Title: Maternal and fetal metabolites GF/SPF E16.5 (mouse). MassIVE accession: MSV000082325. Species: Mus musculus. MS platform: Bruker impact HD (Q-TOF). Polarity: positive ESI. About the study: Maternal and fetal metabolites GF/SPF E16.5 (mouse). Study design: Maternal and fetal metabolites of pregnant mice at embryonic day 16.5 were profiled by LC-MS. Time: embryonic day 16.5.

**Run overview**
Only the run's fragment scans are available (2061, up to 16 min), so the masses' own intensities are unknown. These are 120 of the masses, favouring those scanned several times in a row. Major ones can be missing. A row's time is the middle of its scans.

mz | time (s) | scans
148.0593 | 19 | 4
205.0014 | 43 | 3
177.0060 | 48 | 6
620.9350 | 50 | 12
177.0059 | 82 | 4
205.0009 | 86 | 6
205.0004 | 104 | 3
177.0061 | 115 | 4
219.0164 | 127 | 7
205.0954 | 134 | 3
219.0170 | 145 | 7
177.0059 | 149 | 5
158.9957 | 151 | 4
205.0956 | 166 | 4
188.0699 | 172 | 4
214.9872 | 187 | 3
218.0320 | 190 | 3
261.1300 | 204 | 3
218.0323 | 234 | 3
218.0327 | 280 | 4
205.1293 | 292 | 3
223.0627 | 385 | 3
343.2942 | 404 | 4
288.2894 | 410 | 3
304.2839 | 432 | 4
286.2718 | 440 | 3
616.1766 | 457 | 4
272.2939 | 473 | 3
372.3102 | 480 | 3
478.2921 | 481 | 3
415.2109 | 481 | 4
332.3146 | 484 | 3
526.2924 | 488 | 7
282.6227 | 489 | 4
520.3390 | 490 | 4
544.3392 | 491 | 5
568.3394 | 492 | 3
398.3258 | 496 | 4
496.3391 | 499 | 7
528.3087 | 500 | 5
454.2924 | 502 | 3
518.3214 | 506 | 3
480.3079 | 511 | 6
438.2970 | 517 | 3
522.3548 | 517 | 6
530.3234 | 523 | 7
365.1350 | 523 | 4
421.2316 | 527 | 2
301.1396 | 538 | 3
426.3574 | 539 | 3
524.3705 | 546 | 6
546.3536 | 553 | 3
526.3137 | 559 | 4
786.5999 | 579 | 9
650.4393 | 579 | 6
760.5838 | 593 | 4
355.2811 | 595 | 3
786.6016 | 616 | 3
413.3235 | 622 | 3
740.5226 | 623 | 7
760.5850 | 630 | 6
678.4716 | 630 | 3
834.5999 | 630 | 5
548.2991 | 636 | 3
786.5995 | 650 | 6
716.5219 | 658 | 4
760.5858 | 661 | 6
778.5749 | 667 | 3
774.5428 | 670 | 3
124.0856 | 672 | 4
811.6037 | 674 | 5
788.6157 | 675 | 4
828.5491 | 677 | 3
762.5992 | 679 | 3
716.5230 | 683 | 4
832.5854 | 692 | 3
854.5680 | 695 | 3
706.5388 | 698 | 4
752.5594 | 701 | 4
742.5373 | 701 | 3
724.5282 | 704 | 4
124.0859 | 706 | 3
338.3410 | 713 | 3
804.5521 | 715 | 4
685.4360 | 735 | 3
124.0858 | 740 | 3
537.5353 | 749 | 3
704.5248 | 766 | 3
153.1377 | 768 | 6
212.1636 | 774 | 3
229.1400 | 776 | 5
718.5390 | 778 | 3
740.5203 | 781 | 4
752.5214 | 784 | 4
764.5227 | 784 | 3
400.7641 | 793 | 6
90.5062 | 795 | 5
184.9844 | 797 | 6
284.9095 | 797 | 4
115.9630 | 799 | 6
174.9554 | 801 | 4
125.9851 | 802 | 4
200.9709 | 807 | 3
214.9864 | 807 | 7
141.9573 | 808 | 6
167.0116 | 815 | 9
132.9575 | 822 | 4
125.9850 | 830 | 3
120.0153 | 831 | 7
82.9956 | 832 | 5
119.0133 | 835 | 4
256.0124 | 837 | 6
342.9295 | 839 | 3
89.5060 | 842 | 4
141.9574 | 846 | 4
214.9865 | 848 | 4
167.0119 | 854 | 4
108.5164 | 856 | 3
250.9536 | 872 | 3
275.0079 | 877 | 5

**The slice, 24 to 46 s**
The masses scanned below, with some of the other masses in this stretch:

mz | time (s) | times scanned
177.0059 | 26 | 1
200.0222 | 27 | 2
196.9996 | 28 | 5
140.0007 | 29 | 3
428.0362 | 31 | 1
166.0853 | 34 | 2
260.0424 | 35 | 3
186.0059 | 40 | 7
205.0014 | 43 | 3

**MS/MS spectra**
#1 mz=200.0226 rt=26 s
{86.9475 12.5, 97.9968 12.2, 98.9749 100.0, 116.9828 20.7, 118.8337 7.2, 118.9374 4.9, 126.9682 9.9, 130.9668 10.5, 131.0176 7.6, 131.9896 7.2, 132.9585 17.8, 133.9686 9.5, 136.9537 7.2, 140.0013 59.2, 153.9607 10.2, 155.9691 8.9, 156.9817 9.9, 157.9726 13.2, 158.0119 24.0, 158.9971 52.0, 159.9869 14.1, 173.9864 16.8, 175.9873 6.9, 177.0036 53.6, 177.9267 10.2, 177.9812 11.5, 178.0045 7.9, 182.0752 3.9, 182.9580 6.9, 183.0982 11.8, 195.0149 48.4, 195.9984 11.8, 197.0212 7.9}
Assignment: Reads as calcium adduct ion (CaC6H10NO4+).

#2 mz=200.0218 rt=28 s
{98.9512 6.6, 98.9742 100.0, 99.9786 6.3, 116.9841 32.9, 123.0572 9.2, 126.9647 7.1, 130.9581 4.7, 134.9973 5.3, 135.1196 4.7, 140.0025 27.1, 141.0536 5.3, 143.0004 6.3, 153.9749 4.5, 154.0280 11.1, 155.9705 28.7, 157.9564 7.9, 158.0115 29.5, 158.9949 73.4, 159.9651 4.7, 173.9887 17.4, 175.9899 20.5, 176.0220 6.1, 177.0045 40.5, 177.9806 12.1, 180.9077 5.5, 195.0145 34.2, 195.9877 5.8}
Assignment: Reads as calcium adduct ion (CaC6H10NO4+).

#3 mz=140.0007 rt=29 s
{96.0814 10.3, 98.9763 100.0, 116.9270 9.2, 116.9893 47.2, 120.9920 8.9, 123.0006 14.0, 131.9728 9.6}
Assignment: Best ion formula, uncertain: C2H6NO4S+. This spectrum alone may not be enough to confirm it. Much of the strong signal is not assigned to this ion.

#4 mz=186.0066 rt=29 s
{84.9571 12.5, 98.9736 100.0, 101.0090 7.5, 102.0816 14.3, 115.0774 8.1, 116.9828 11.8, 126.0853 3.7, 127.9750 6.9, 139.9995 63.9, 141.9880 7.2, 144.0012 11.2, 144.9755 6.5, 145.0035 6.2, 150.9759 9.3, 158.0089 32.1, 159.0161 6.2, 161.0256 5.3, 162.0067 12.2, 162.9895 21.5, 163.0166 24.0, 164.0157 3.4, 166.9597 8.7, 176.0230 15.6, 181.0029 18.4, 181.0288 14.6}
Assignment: Reads as calcium adduct ion (CaC6H7N2ONa+).

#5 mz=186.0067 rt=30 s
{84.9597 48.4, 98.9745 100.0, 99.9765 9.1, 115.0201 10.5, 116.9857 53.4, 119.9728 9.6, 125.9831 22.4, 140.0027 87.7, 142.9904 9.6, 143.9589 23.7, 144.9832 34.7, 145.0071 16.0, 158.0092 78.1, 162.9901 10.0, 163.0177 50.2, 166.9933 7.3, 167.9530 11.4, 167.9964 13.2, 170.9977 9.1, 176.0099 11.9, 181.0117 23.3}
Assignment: Reads as calcium adduct ion (CaC6H7N2ONa+).

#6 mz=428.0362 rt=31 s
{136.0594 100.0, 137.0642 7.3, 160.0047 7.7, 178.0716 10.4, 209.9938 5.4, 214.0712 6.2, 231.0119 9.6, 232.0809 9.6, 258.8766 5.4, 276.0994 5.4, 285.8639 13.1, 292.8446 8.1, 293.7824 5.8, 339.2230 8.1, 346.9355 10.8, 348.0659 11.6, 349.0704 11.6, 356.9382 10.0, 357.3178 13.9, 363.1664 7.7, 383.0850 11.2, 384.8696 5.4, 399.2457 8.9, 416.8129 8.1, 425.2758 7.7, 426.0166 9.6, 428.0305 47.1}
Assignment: [M+H]+ of C10H15N5O10P2; probably Adenosine 5'-diphosphate, Nc1ncnc2c1ncn2C1OC(COP(=O)(O)OP(=O)(O)O)C(O)C1O or a near isomer. Class: Purine nucleotides.
Candidates for C10H15N5O10P2 [M+H]+, with the chance of each:
- Adenosine 5'-diphosphate, Nc1ncnc2c1ncn2C1OC(COP(=O)(O)OP(=O)(O)O)C(O)C1O (0.26)
- Nc1ncnc2c1ncn2C1OC(CO)C(OP(=O)(O)OP(=O)(O)O)C1O (0.16)
- Adenosine 3',5'-diphosphate, Nc1ncnc2c1ncn2C1OC(COP(=O)(O)O)C(OP(=O)(O)O)C1O (0.05)
- something else (0.53)
Assigned peaks:
- 136.0594: C4H10NO4+
- 428.0305: precursor

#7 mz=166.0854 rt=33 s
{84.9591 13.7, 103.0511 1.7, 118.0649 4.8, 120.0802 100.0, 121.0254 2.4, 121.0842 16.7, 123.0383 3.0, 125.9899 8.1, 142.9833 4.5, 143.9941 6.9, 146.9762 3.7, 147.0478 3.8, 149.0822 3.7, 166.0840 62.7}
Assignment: Precursor loses CH2O2 to 120.0802. Ranked ion formulas (unconfirmed): C9H12NO2+, score 0.70. Top candidate: [M+H]+ of C9H11NO2. If C9H12NO2+: assigned ions: 120.0802 C8H10N+, 118.0649 C8H8N+.

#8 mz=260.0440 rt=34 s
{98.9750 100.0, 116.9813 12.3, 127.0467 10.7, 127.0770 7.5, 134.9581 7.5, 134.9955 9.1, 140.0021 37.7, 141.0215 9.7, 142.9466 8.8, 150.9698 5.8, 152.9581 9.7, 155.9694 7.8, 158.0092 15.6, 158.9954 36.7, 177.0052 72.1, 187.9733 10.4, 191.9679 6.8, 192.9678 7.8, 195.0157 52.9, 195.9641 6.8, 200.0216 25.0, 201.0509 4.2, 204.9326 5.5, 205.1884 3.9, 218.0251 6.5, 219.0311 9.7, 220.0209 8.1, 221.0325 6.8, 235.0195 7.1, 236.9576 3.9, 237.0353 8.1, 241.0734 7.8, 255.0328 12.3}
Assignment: Reads as calcium adduct ion (CaC8H14NO6+).

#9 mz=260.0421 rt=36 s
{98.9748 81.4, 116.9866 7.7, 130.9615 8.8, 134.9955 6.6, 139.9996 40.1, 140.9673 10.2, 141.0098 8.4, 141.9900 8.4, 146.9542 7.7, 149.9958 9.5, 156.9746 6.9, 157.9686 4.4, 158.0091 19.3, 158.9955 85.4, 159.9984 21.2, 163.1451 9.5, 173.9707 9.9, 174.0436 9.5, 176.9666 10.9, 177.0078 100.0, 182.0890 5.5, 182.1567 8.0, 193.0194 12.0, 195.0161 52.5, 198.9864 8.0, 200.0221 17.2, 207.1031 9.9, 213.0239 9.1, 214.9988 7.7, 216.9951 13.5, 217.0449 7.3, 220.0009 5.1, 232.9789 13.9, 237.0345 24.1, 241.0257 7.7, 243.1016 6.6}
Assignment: Reads as calcium adduct ion (CaC8H14NO6+).

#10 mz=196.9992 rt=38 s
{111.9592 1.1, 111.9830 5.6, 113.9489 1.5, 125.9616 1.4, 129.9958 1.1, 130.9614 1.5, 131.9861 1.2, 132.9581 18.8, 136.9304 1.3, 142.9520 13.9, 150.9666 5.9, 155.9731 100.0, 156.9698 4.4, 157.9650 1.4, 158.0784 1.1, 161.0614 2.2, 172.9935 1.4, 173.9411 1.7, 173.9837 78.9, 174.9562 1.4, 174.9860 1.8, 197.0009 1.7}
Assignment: Reads as inorganic or metal-containing ion.

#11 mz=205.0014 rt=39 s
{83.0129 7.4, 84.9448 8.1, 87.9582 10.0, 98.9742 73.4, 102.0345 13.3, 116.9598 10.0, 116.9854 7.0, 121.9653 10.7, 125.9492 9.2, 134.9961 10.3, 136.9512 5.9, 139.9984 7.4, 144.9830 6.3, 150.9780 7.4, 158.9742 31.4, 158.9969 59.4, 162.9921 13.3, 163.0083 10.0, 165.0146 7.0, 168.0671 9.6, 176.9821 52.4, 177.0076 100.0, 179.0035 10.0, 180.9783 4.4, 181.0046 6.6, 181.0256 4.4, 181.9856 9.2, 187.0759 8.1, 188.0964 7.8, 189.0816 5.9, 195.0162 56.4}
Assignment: Unknown.

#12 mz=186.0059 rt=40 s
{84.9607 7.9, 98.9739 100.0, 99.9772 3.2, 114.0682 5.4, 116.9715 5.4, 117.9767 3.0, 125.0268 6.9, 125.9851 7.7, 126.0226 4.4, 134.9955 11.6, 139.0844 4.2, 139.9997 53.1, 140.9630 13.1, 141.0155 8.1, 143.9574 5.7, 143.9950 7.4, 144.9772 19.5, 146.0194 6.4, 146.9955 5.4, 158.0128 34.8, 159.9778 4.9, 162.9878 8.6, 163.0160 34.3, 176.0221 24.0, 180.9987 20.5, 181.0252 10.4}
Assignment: Reads as calcium adduct ion (CaC6H7N2ONa+).

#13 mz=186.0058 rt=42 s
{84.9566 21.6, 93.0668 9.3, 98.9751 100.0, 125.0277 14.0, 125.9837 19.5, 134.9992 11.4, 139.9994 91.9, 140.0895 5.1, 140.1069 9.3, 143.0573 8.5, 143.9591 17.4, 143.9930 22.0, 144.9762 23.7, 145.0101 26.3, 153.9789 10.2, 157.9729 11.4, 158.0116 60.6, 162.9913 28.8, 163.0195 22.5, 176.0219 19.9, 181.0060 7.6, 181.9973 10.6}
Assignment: Reads as calcium adduct ion (CaC6H7N2ONa+).

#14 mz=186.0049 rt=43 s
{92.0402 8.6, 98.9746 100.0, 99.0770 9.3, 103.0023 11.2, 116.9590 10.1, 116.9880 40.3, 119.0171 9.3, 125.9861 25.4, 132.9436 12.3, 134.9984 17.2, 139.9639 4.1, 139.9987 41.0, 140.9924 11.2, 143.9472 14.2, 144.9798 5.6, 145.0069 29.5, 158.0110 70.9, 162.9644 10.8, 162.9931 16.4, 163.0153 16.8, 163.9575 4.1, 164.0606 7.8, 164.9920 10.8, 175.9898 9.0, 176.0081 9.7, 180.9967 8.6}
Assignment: Precursor loses CH2O2 to 139.9987.

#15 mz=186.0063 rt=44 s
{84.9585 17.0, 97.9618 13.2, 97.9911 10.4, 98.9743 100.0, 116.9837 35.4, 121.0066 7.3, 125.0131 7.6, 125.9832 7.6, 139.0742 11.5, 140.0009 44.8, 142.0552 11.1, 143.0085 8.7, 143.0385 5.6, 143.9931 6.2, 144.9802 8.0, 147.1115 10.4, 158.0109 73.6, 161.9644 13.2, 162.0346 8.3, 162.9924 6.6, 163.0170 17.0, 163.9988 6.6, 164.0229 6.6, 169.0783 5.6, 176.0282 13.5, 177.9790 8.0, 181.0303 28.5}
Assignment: Reads as calcium adduct ion (CaC6H7N2ONa+).

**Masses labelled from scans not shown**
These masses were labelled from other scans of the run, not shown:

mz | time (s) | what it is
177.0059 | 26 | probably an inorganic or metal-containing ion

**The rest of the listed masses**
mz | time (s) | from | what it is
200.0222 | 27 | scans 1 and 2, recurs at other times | probably a calcium adduct ion (perhaps background, or a peak's tail)
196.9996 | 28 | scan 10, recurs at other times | probably an inorganic or metal-containing ion (perhaps background, or a peak's tail)
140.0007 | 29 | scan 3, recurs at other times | tentatively C2H6NO4S+ (the spectrum may be mixed) (perhaps background, or a peak's tail)
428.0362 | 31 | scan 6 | likely Adenosine 5'-diphosphate or an isomer, C10H15N5O10P2 [M+H]+
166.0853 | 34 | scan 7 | unlabelled
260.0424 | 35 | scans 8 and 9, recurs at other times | probably a calcium adduct ion (perhaps background, or a peak's tail)
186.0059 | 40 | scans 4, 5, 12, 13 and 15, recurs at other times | probably a calcium adduct ion (perhaps background, or a peak's tail)
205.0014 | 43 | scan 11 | unlabelled